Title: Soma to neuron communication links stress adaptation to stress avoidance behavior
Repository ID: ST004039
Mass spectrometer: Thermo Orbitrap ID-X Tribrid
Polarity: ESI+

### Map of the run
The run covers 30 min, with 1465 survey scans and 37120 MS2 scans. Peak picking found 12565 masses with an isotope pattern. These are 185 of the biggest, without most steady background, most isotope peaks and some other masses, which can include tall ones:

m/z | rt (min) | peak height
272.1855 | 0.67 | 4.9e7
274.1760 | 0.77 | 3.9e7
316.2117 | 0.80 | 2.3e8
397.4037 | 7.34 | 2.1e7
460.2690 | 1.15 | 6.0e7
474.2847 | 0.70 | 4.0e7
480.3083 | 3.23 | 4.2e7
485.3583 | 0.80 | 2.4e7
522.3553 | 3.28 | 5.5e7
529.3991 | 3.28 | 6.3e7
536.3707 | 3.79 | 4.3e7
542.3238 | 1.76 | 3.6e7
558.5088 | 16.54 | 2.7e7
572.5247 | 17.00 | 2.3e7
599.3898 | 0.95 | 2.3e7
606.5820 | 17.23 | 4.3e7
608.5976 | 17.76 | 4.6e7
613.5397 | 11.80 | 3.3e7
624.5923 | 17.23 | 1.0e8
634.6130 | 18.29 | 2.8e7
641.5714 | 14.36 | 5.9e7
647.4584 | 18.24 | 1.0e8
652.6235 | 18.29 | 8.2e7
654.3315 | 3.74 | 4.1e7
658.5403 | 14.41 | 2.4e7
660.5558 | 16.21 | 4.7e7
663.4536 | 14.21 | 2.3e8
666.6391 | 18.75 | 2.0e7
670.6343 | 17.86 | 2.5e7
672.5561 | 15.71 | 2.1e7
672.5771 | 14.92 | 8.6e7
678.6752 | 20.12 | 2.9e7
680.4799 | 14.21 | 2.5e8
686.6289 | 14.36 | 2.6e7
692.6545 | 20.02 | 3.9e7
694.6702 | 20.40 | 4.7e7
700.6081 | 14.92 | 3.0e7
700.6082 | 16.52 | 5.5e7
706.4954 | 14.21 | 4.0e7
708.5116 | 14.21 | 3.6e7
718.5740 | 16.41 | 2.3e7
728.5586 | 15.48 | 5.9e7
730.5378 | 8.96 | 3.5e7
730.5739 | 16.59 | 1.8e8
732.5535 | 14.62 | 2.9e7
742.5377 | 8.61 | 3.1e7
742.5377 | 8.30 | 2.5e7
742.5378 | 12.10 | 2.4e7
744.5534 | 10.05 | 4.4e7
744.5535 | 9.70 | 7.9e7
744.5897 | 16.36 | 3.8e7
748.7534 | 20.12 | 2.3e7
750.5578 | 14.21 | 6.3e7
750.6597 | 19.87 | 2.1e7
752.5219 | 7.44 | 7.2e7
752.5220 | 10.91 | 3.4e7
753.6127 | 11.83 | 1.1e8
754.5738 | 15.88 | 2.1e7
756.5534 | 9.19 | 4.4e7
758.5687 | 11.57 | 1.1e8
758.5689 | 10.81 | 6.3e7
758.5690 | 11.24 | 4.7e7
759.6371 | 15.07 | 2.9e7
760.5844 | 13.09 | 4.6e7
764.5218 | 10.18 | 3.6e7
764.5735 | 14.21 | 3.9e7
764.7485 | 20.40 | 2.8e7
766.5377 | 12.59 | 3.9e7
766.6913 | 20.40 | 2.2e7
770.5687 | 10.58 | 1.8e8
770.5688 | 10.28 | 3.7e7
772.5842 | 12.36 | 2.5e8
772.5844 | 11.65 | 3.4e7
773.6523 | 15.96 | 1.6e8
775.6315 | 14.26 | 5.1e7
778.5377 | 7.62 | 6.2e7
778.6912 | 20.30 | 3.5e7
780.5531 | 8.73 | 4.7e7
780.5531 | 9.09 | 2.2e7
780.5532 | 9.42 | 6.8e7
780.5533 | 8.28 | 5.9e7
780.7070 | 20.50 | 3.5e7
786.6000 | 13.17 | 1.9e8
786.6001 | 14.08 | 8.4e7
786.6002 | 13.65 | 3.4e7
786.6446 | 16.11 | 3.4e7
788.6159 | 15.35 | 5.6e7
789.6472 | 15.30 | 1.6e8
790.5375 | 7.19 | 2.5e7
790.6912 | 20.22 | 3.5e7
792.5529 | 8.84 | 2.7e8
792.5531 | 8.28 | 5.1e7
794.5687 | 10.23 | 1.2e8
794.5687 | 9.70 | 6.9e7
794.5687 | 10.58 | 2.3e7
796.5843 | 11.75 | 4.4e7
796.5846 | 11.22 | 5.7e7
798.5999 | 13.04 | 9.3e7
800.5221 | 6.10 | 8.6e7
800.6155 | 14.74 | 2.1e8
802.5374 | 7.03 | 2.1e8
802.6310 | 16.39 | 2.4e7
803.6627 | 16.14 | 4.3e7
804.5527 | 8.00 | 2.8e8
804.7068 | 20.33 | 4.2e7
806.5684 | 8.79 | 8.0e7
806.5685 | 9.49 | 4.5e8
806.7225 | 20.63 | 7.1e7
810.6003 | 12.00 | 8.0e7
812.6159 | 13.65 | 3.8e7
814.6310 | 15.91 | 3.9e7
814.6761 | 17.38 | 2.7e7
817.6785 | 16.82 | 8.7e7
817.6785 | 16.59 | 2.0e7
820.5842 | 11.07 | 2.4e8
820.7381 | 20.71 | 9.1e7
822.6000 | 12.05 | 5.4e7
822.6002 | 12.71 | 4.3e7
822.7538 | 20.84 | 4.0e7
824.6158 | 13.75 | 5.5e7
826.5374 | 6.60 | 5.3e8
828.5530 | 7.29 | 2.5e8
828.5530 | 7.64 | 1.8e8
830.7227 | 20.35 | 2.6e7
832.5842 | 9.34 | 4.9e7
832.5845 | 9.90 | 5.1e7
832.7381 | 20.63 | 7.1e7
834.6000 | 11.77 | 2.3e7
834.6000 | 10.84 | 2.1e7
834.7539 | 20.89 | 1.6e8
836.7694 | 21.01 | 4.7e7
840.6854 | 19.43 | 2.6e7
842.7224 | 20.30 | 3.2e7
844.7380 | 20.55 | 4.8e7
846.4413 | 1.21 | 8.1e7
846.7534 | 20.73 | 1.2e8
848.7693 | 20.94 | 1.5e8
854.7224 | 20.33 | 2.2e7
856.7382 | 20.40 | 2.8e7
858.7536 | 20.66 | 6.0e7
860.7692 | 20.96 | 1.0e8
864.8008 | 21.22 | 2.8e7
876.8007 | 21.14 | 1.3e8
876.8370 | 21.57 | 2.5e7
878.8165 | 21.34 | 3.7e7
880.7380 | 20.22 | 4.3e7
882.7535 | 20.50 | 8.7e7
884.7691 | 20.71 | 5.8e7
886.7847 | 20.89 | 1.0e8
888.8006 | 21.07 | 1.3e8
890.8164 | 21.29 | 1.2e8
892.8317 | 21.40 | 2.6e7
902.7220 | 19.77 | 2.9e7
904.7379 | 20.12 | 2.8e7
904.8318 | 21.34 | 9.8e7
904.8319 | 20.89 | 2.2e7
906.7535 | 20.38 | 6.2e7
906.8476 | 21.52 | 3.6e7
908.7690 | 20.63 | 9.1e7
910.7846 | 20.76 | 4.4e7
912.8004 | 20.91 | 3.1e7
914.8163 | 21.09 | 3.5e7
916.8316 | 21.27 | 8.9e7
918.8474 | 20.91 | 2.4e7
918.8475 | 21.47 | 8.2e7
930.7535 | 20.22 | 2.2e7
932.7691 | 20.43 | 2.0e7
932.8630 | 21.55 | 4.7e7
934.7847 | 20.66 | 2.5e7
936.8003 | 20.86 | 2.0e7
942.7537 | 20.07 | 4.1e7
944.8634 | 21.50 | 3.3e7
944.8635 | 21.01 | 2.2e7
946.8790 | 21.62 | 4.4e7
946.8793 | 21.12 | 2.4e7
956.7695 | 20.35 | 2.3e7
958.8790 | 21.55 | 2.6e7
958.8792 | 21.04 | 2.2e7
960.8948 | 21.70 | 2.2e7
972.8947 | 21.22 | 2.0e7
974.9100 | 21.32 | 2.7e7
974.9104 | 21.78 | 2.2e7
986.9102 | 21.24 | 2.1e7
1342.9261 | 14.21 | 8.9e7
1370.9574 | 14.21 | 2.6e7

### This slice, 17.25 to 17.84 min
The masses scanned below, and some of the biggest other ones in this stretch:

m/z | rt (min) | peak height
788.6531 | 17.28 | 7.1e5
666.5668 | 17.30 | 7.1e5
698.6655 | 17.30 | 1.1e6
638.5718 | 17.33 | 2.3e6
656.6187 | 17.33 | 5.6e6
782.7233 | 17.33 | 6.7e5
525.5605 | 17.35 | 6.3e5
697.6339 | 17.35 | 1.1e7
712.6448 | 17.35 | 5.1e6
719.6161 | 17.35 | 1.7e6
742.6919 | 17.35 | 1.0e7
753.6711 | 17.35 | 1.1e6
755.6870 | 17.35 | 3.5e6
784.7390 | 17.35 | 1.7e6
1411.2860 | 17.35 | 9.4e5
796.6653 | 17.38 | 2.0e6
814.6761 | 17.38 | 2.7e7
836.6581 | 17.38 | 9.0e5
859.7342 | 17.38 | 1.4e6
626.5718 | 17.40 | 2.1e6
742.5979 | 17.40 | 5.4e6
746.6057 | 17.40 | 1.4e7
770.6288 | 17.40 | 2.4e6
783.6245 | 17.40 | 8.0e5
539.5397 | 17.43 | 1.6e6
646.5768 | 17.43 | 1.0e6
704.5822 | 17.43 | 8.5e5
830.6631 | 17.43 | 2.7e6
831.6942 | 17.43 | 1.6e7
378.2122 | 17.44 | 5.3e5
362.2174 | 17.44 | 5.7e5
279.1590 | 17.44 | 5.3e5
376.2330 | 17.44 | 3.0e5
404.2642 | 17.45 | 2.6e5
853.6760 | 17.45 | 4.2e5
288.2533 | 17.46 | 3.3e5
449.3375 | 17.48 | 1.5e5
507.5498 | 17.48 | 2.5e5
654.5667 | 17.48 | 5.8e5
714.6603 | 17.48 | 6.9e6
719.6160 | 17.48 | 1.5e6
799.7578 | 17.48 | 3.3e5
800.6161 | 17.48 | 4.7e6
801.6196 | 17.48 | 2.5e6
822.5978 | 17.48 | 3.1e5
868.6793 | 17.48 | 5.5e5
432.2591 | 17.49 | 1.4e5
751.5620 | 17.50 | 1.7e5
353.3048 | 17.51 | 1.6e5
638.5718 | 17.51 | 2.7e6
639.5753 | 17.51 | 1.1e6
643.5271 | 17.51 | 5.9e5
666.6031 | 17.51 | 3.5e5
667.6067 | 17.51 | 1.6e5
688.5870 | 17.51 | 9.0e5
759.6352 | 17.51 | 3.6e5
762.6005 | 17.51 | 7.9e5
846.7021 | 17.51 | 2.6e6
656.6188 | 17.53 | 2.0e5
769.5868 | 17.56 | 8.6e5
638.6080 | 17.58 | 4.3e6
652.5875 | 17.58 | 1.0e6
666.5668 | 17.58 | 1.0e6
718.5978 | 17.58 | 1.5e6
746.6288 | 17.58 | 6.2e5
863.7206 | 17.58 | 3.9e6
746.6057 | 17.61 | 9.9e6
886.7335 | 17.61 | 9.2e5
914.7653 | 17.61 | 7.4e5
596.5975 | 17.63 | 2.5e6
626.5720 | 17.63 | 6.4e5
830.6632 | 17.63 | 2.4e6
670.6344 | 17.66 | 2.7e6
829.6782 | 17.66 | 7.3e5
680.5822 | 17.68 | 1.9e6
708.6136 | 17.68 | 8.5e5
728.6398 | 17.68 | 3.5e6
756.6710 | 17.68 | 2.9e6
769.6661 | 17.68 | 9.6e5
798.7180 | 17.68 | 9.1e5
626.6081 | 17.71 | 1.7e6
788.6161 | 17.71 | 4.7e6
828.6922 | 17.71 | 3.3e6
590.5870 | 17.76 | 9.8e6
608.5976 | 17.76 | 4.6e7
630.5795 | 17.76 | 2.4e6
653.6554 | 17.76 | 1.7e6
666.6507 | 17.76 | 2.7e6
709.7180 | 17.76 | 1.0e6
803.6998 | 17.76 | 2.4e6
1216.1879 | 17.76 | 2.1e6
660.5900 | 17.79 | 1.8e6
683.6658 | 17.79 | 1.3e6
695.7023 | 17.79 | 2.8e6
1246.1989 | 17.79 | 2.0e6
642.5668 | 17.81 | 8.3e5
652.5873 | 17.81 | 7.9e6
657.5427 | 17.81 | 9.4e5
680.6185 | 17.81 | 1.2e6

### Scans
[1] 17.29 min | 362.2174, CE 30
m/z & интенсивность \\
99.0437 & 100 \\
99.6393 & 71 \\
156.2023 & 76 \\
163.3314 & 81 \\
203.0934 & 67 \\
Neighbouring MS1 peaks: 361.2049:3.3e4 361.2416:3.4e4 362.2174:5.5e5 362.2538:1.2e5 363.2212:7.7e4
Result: Tentative composition C17H32NO7+. A better scan would help confirm this. Some main peaks are unassigned, so the spectrum may be mixed.

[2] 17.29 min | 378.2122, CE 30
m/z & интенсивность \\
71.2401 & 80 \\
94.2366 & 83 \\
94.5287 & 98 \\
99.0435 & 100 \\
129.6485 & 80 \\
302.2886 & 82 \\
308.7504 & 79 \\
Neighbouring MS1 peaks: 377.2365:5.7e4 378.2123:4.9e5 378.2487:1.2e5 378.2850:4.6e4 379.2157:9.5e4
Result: Tentative composition C17H32NO8+. A better scan would help confirm this. Some main peaks are unassigned, so the spectrum may be mixed.

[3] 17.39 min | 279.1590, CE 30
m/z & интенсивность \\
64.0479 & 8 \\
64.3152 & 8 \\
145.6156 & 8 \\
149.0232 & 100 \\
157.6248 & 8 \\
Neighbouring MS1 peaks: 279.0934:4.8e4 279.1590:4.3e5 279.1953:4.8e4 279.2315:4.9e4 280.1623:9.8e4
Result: Composition C16H23O4+; not identified further. Confidence 0.98. Class: Benzene and substituted derivatives. A better scan would help confirm this.
Chance of each structure for C16H22O4 [M+H]+:
  Diisobutyl phthalate, CC(C)COC(=O)c1ccccc1C(=O)OCC(C)C 0.23
  Octyl hydrogen phthalate, CCCCCCCCOC(=O)c1ccccc1C(=O)O 0.05
  Dibutyl phthalate, CCCCOC(=O)c1ccccc1C(=O)OCCCC 0.04
  something else 0.68
Peak formulas, by exact mass:
  149.0232 C8H5O3+

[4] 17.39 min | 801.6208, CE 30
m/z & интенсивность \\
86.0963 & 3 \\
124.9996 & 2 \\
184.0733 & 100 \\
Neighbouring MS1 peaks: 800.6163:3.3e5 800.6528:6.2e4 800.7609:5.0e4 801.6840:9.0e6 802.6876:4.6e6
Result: Tentative composition C45H87NO8P+. The spectrum may be mixed.

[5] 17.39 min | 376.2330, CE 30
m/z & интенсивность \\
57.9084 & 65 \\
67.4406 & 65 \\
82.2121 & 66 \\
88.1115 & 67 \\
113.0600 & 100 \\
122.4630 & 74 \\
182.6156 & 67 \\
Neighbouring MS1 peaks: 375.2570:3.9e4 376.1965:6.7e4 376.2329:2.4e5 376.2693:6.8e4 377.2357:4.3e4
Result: Tentative composition C18H34NO7+. Some main peaks are unassigned, so the spectrum may be mixed.

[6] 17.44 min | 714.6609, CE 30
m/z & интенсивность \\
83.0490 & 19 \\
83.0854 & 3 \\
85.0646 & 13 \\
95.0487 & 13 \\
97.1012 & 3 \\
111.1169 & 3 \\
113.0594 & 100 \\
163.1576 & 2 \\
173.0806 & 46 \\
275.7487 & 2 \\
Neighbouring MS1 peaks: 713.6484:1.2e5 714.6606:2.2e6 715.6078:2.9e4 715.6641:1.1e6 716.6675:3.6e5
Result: Level 4: C43H84O6 | [M+NH4]+.
Peak formulas, by exact mass:
  83.0490 C5H7O+
  85.0646 C5H9O+
  95.0487 C6H7O+
  113.0594 C6H9O2+
  173.0806 C8H13O4+

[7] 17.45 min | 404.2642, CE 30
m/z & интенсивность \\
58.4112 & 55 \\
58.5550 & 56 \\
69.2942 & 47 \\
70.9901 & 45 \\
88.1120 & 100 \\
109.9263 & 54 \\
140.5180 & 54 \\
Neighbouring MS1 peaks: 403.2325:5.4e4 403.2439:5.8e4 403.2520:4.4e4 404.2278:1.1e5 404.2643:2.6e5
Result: Tentative composition C20H38NO7+. Another ion of the same compound would help confirm this. Some main peaks are unassigned, so the spectrum may be mixed.

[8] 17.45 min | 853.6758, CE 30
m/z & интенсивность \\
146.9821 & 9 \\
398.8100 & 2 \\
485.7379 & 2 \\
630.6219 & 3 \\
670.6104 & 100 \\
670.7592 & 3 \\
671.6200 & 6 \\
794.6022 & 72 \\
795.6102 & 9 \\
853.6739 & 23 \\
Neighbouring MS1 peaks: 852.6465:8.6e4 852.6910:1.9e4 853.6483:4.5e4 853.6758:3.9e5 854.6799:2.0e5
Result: [M+Na]+ of SM 42:1;O3, C47H95N2O7P. Confidence 0.96.
Peak formulas, by exact mass:
  146.9821 C2H5NaO4P+
  794.6022 C44H86NNaO7P+ (loss of C3H9N)
  853.6739 C47H95N2NaO7P+ precursor

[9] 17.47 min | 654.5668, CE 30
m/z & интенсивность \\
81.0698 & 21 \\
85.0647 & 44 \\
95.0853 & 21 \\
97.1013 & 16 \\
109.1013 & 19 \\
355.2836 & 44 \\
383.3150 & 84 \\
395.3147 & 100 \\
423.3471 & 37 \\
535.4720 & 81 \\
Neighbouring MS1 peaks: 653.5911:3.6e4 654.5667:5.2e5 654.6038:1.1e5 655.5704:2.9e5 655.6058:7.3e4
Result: Composition C39H76NO6+; not identified further. Confidence 0.98. Class: Glycerolipids.
Peak formulas, by exact mass:
  81.0698 C6H9+
  85.0647 C5H9O+
  95.0853 C7H11+
  97.1013 C7H13+
  109.1013 C8H13+
  355.2836 C21H39O4+
  383.3150 C23H43O4+
  395.3147 C24H43O4+
  423.3471 C26H47O4+
  535.4720 C34H63O4+

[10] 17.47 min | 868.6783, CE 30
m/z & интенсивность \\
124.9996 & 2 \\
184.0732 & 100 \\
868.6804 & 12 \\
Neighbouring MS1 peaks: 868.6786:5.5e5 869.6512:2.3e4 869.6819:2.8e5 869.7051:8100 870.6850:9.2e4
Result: Tentative composition C48H96NNaO8P+. Another ion of the same compound would help confirm this. Confidence 0.78.

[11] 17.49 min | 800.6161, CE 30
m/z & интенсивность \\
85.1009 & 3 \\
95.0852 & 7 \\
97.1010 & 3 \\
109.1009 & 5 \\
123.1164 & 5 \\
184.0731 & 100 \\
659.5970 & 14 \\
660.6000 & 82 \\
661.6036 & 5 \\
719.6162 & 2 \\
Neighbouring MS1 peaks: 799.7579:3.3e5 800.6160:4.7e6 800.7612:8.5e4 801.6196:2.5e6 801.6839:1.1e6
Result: Composition C45H87NO8P+; not identified further. Confidence 1.00. Class: Glycerophospholipids.
Peak formulas, by exact mass:
  95.0852 C7H11+
  109.1009 C8H13+
  123.1164 C9H15+
  184.0731 C5H15NO4P+
  659.5970 C43H79O4+

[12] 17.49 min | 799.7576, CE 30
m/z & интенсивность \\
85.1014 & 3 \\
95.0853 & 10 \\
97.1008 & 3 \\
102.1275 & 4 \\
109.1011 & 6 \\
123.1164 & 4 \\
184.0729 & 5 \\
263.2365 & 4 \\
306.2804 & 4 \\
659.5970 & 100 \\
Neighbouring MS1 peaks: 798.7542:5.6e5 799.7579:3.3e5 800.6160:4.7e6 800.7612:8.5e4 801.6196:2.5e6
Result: Small ions: 109.1011 C8H13+, 95.0853 C7H11+. Formula: undetermined. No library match.

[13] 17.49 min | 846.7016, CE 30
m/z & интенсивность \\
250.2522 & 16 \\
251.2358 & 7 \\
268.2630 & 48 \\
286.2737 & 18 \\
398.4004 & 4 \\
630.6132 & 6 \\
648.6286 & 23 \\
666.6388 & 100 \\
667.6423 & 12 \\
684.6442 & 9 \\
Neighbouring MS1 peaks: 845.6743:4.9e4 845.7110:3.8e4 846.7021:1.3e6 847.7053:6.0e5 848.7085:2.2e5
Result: Ion C48H96NO10+, likely [M+H]+ of C48H95NO10; structure open. Confidence 0.99. Class: Sphingolipids.
Peak formulas, by exact mass:
  250.2522 C17H32N+
  251.2358 C17H31O+
  268.2630 C17H34NO+
  286.2737 C17H36NO2+
  648.6286 C42H82NO3+
  666.6388 C42H84NO4+

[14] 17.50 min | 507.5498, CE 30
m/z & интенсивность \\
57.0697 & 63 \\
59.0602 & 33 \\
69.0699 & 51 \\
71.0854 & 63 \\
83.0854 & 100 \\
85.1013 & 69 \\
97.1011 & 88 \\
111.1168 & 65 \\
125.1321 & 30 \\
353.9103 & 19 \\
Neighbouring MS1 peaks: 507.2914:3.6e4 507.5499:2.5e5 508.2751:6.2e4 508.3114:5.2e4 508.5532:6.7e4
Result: Tentative composition C35H71O+. Confidence 0.64.
Chance of each structure for C35H70O [M+H]+:
  6-pentatriacontanone, CCCCCCCCCCCCCCCCCCCCCCCCCCCCCC(=O)CCCCC 0.05
  18-pentatriacontanone, CCCCCCCCCCCCCCCCCC(=O)CCCCCCCCCCCCCCCCC 0.04
  pentatriacontan-16-one, CCCCCCCCCCCCCCCCCCCC(=O)CCCCCCCCCCCCCCC 0.04
  pentatriacontan-8-one, CCCCCCCCCCCCCCCCCCCCCCCCCCCC(=O)CCCCCCC 0.04
  something else 0.83
Peak formulas, by exact mass:
  57.0697 C4H9+
  69.0699 C5H9+
  71.0854 C5H11+
  83.0854 C6H11+
  85.1013 C6H13+
  97.1011 C7H13+
  111.1168 C8H15+
  125.1321 C9H17+

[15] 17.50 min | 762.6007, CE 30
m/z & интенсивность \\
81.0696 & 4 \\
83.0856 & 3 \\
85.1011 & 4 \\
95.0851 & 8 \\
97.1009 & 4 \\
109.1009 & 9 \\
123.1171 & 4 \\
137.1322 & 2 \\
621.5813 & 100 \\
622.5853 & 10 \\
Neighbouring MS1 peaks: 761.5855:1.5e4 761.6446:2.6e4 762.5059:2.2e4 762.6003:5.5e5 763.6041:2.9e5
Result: phosphatidylethanolamine; PE 37:0; C42H84NO8P; [M+H]+. Only the total of carbons and double bonds is known.
Peak formulas, by exact mass:
  81.0696 C6H9+
  95.0851 C7H11+
  109.1009 C8H13+
  123.1171 C9H15+
  621.5813 C40H77O4+

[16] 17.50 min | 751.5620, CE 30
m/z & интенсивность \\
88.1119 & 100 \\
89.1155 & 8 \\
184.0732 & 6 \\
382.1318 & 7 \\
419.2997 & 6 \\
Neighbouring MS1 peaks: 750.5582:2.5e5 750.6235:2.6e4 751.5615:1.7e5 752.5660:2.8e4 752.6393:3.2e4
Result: Composition C42H81NaO7P+; not identified further. Another ion of the same compound would help confirm this. Some main peaks are unassigned, so the spectrum may be mixed.

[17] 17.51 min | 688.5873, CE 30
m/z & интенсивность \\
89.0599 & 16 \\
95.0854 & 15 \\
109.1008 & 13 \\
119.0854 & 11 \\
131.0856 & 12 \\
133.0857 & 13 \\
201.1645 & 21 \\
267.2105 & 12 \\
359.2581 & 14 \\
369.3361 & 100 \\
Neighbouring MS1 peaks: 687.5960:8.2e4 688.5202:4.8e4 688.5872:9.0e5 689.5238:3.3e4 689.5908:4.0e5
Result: Ion C43H78NO5+, likely [M+NH4]+ of C43H74O5; structure open. Confidence 0.98. Class: Glycerolipids.
Peak formulas, by exact mass:
  95.0854 C7H11+
  109.1008 C8H13+
  119.0854 C9H11+
  131.0856 C10H11+
  267.2105 C20H27+
  359.2581 C23H35O3+
  369.3361 C23H45O3+

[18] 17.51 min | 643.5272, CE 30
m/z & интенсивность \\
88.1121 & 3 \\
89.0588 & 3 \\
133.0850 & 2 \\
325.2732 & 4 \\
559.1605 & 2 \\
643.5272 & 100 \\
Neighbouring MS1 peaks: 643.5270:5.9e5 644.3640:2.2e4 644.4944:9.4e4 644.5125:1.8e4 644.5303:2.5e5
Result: Tentative composition C39H72NaO5+.
Peak formulas, by exact mass:
  325.2732 C20H37O3+
  643.5272 C39H72NaO5+ precursor

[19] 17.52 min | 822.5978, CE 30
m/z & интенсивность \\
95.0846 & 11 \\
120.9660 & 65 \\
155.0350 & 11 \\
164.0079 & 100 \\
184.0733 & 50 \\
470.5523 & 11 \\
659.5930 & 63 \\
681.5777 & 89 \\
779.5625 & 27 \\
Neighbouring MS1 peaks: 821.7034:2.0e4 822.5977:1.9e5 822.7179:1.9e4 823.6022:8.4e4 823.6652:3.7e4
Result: Composition C45H86NNaO8P+; not identified further. Confidence 0.92. Class: Glycerophospholipids.
Peak formulas, by exact mass:
  95.0846 C7H11+
  164.0079 C2H8NNaO4P+
  659.5930 C41H80NaO4+
  681.5777 C43H78NaO4+

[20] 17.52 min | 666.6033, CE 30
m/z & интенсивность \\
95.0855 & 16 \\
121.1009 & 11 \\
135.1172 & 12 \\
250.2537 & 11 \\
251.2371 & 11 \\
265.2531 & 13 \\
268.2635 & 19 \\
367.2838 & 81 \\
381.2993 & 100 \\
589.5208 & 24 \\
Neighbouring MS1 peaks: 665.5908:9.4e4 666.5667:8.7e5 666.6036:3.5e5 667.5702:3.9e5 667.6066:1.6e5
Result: Ion C41H80NO5+, likely [M+NH4]+ of C41H76O5; structure open. Confidence 0.87. The spectrum may be mixed.
Peak formulas, by exact mass:
  95.0855 C7H11+
  121.1009 C9H13+
  135.1172 C10H15+
  251.2371 C17H31O+
  268.2635 C17H34NO+
  367.2838 C22H39O4+
  381.2993 C23H41O4+

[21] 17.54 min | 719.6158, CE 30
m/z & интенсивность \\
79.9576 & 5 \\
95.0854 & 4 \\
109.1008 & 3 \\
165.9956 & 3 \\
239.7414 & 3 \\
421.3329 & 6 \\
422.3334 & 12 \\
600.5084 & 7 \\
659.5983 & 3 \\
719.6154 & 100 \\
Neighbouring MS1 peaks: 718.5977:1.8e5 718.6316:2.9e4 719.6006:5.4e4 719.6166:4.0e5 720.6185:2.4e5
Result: Elutes with scan 6, and together they fit one molecule, C43H84O6, as [M+NH4]+ there and [M+Na]+ here. Without that clue: Small ions: 109.1008 C8H13+, 95.0854 C7H11+. Formula: undetermined. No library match.

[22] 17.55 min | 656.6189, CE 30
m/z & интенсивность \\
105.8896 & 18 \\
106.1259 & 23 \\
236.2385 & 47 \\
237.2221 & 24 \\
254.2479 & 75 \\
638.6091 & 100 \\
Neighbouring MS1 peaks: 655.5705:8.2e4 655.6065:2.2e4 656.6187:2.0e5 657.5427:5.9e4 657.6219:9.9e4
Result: Tentative composition C40H82NO5+.

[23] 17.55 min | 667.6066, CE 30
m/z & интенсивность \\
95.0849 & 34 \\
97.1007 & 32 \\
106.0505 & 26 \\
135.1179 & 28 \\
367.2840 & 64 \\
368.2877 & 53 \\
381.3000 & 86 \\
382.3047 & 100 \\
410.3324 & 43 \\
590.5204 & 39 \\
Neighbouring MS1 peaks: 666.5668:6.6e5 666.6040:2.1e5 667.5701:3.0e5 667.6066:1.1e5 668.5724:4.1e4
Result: Tentative composition C41H80NO5+. The selected precursor is its M+1 isotope peak. The spectrum may be mixed.

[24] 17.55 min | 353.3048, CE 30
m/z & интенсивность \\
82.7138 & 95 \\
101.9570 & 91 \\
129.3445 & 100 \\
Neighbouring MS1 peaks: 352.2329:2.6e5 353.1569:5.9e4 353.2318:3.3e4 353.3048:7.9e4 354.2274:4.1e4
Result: Composition C22H41O3+; not identified further. May be an in-source fragment. Some main peaks are unassigned, so the spectrum may be mixed. The spectrum may be mixed.

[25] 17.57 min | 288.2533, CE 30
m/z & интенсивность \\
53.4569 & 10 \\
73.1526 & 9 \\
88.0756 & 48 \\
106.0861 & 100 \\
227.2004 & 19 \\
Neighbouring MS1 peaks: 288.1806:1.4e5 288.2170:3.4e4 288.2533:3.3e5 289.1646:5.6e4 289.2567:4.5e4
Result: Lauryl diethanolamide, CCCCCCCCCCCC(=O)N(CCO)CCO or a close isomer (C16H33NO3, [M+H]+). Confidence 0.99. Class: Fatty Acyls.
Chance of each structure for C16H33NO3 [M+H]+:
  Lauryl diethanolamide, CCCCCCCCCCCC(=O)N(CCO)CCO 0.16
  something else 0.84
Peak formulas, by exact mass:
  88.0756 C4H10NO+
  106.0861 C4H12NO2+
  227.2004 C14H27O2+ (loss of C2H7NO)

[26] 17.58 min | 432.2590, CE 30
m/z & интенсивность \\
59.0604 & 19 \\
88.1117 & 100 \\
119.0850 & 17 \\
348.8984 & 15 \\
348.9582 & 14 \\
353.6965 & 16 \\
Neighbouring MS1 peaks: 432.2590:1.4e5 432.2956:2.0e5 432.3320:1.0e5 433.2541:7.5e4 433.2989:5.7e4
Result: Small ions: 119.0850 C9H11+, 88.1117 C5H14N+, 59.0604 C2H7N2+. Formula: undetermined. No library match. The spectrum may be mixed.

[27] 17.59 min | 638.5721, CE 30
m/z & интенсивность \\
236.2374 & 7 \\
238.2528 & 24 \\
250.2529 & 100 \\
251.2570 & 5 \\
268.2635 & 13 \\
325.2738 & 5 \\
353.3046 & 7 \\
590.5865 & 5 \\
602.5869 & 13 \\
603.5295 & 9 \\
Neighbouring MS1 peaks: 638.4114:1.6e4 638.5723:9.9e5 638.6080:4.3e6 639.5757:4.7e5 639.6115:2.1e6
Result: Tentative composition C39H76NO5+. Confidence 0.84. The spectrum may be mixed.
Peak formulas, by exact mass:
  236.2374 C16H30N+
  238.2528 C16H32N+
  250.2529 C17H32N+
  268.2635 C17H34NO+
  325.2738 C20H37O3+
  353.3046 C22H41O3+

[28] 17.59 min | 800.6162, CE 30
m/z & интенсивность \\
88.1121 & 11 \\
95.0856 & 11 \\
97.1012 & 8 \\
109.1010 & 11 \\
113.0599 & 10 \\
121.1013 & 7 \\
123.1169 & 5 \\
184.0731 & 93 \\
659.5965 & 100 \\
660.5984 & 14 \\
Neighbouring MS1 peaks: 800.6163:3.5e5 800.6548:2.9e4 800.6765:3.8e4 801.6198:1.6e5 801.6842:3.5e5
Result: Composition C45H87NO8P+; not identified further. Confidence 0.98. Class: Glycerophospholipids.
Peak formulas, by exact mass:
  88.1121 C5H14N+
  95.0856 C7H11+
  97.1012 C7H13+
  109.1010 C8H13+
  113.0599 C6H9O2+
  121.1013 C9H13+
  123.1169 C9H15+
  184.0731 C5H15NO4P+
  659.5965 C43H79O4+

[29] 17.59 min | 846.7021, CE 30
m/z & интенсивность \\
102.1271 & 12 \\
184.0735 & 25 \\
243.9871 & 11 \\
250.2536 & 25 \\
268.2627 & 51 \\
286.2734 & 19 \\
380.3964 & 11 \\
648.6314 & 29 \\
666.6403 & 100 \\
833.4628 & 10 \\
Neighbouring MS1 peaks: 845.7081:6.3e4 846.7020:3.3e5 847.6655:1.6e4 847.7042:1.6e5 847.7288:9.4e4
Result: Composition C48H96NO10+; not identified further.

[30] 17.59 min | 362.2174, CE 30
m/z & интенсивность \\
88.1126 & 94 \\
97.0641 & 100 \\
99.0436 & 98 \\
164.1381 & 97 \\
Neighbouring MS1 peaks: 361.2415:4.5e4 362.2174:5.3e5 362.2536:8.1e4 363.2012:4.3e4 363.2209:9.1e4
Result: Tentative composition C17H32NO7+. Confidence 0.52.
Peak formulas, by exact mass:
  97.0641 C6H9O+
  99.0436 C5H7O2+

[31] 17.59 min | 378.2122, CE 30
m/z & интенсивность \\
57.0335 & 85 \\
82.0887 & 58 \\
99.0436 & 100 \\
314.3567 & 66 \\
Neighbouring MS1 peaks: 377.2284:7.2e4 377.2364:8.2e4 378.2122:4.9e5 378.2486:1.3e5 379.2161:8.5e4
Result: Tentative composition C17H32NO8+. A better scan would help confirm this. Confidence 0.83.
Peak formulas, by exact mass:
  57.0335 C3H5O+
  99.0436 C5H7O2+

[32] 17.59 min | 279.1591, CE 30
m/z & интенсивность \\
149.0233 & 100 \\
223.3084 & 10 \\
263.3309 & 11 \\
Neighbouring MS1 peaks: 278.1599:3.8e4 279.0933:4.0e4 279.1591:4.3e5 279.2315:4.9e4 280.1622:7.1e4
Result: Composition C16H23O4+; not identified further. Confidence 0.98. Class: Benzene and substituted derivatives. A better scan would help confirm this.
Chance of each structure for C16H22O4 [M+H]+:
  Dibutyl phthalate, CCCCOC(=O)c1ccccc1C(=O)OCCCC 0.23
  Octyl hydrogen phthalate, CCCCCCCCOC(=O)c1ccccc1C(=O)O 0.05
  MEHP, CCCCC(CC)COC(=O)c1ccccc1C(=O)O 0.05
  Diisobutyl phthalate, CC(C)COC(=O)c1ccccc1C(=O)OCC(C)C 0.04
  2-Methyl butyl propyl phthalate, CCCOC(=O)c1ccccc1C(=O)OCC(C)CC 0.03
  something else 0.60
Peak formulas, by exact mass:
  149.0233 C8H5O3+

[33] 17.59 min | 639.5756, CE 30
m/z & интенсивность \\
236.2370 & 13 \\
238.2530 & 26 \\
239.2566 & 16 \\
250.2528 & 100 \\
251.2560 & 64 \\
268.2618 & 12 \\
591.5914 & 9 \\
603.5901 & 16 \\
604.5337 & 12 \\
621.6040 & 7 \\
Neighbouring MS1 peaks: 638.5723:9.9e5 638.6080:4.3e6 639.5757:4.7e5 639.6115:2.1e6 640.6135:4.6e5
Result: Composition C39H76NO5+; not identified further. Confidence 0.96. Class: Glycerolipids. The selected precursor is its M+1 isotope peak. The spectrum may be mixed.

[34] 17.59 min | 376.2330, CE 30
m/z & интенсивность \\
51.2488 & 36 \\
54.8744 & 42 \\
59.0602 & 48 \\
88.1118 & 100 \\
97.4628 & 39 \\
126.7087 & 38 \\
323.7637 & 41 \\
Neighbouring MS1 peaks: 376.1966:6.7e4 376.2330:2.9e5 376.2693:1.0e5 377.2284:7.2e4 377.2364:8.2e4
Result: Tentative composition C18H34NO7+. A better scan would help confirm this. Some main peaks are unassigned, so the spectrum may be mixed.

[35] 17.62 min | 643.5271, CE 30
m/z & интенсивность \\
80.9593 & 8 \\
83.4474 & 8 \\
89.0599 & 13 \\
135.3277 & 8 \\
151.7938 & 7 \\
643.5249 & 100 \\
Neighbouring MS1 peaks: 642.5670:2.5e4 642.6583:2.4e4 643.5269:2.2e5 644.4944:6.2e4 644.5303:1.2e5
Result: Tentative composition C39H72NaO5+. Another ion of the same compound would help confirm this.

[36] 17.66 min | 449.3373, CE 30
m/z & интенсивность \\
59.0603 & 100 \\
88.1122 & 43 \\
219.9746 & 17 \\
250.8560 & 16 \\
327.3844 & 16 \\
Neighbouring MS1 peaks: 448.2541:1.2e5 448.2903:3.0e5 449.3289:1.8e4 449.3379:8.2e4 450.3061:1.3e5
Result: Tentative formulas, best first: C26H45N2O4+ 0.73. Under C26H45N2O4+: fragment formulas: 88.1122 C5H14N+, 59.0603 C2H7N2+. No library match. The spectrum may be mixed.

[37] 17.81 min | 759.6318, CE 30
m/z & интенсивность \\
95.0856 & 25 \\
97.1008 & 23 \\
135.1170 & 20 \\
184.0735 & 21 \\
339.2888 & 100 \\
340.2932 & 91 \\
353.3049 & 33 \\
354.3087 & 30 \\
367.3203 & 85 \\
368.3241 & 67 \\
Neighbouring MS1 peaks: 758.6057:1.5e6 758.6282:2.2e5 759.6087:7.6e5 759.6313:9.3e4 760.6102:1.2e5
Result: Small ions: 135.1170 C10H15+, 97.1008 C7H13+, 95.0856 C7H11+. Formula: undetermined. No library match. The spectrum may be mixed.

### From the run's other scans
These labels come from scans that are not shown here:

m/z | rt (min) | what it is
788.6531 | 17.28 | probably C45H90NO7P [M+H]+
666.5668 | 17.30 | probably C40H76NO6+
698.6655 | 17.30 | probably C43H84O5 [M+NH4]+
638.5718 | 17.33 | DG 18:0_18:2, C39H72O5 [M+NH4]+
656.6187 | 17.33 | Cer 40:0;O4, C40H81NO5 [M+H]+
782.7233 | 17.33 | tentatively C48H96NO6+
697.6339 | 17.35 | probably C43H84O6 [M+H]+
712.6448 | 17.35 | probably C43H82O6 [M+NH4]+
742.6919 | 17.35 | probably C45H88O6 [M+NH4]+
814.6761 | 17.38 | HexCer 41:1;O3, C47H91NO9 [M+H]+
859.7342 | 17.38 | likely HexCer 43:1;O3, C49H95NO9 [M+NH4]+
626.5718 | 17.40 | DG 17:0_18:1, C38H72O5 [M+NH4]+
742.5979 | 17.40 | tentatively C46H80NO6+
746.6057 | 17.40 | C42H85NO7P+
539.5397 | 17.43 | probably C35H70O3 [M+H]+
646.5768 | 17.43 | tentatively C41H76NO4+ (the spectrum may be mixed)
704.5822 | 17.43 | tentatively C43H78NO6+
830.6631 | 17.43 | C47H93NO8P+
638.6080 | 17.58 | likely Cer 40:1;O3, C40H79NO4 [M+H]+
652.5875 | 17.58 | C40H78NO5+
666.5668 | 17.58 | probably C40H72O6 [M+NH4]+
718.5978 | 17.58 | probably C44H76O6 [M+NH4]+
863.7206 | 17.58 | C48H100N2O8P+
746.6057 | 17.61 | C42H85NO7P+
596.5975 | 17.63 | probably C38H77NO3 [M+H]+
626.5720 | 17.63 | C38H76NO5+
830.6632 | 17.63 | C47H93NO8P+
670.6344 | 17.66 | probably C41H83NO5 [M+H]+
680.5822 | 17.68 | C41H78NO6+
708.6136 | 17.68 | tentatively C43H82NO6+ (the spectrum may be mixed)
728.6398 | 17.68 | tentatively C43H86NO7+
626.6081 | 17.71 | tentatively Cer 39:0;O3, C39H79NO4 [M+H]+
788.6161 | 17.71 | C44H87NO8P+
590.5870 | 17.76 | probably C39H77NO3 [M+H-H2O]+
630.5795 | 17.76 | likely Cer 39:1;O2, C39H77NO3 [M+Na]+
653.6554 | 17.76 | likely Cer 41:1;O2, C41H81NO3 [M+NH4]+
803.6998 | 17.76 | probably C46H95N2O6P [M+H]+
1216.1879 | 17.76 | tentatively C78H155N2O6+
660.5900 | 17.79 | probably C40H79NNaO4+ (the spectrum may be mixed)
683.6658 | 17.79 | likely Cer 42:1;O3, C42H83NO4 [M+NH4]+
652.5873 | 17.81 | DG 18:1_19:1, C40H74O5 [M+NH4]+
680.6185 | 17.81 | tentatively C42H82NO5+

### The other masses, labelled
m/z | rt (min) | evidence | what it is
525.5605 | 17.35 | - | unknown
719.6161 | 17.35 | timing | probably [M+Na]+ of the molecule that gives 697.6339 (C43H84O6)
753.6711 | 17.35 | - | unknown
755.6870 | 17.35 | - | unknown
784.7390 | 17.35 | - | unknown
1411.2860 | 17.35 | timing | probably [2M+NH4]+ of the molecule that gives 697.6339 (C43H84O6)
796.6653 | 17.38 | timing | probably [M+H-H2O]+ of the molecule that gives 814.6761 (HexCer 41:1;O3)
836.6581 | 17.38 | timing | probably [M+Na]+ of the molecule that gives 814.6761 (HexCer 41:1;O3)
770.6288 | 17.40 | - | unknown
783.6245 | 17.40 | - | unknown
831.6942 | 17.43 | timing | probably [M+H]+ of the molecule that gives 853.6760 (SM 42:1;O3)
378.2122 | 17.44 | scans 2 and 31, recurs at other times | tentatively C17H32NO8+ (the spectrum may be mixed) (perhaps background, or a peak's tail)
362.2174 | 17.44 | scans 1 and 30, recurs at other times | tentatively C17H32NO7+ (the spectrum may be mixed) (perhaps background, or a peak's tail)
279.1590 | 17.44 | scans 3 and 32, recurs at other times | probably C16H23O4+ (perhaps background, or a peak's tail)
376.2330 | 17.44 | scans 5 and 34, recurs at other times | tentatively C18H34NO7+ (the spectrum may be mixed) (perhaps background, or a peak's tail)
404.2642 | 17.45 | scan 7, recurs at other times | tentatively C20H38NO7+ (the spectrum may be mixed) (perhaps background, or a peak's tail)
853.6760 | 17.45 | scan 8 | SM 42:1;O3, C47H95N2O7P [M+Na]+
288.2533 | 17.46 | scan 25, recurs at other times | Lauryl diethanolamide or an isomer, C16H33NO3 [M+H]+, usually a lab contaminant (perhaps background, or a peak's tail)
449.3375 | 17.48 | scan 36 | unknown
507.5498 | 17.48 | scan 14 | tentatively C35H71O+
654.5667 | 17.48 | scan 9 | C39H76NO6+
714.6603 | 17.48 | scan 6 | probably C43H84O6 [M+NH4]+
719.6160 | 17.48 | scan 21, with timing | probably [M+Na]+ of the molecule that gives 714.6603 (C43H84O6)
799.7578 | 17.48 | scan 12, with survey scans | probably an isotope peak of 798.7544
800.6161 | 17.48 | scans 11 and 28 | C45H87NO8P+
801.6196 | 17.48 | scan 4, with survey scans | probably an isotope peak of 800.6161
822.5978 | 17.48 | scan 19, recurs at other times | C45H86NNaO8P+ (perhaps background, or a peak's tail)
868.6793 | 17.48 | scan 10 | tentatively C48H96NNaO8P+
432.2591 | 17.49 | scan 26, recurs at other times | unknown (perhaps background, or a peak's tail)
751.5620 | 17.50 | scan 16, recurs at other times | probably C42H81NaO7P+ (the spectrum may be mixed) (perhaps background, or a peak's tail)
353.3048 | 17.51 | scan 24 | probably C22H41O3+ (the spectrum may be mixed)
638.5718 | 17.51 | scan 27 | tentatively C39H76NO5+ (the spectrum may be mixed)
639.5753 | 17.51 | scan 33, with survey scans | probably an isotope peak of 638.5718
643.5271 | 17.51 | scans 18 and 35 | tentatively C39H72NaO5+
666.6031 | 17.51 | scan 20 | probably C41H76O5 [M+NH4]+ (the spectrum may be mixed)
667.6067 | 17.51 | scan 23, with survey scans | probably an isotope peak of 666.6031
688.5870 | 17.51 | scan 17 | probably C43H74O5 [M+NH4]+
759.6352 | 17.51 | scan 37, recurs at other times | unknown (perhaps background, or a peak's tail)
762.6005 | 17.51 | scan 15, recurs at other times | PE 37:0, C42H84NO8P [M+H]+ (perhaps background, or a peak's tail)
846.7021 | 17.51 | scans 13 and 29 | probably C48H95NO10 [M+H]+
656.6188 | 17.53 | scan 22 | tentatively C40H82NO5+
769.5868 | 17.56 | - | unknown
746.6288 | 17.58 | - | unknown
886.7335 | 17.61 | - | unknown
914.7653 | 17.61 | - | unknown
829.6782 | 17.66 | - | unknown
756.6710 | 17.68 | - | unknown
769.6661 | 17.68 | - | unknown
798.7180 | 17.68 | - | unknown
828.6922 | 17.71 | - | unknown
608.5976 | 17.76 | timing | probably [M+H]+ of the molecule that gives 630.5795 (likely Cer 39:1;O2)
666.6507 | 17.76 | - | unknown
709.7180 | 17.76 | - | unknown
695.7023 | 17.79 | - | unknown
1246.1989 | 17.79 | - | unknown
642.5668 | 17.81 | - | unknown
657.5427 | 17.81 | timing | probably [M+Na]+ of the molecule that gives 652.5873 (DG 18:1_19:1)

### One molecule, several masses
- At 17.35 min, 3 masses probably come from one molecule, C43H84O6: 697.6339 [M+H]+, 719.6161 [M+Na]+ and 1411.2860 [2M+NH4]+.
- At 17.38 min, 3 masses probably come from one molecule, HexCer 41:1;O3 (C47H91NO9): 814.6761 [M+H]+, 836.6581 [M+Na]+ and 796.6653 [M+H-H2O]+.
- At 17.45 min, 2 masses probably come from one molecule, SM 42:1;O3 (C47H95N2O7P): 853.6760 [M+Na]+ and 831.6942 [M+H]+.
- At 17.48 min, 2 masses probably come from one molecule, C43H84O6: 714.6603 [M+NH4]+ and 719.6160 [M+Na]+.
- At 17.76 min, 2 masses probably come from one molecule, likely Cer 39:1;O2 (C39H77NO3): 630.5795 [M+Na]+ and 608.5976 [M+H]+.
- At 17.81 min, 2 masses probably come from one molecule, DG 18:1_19:1 (C40H74O5): 652.5873 [M+NH4]+ and 657.5427 [M+Na]+.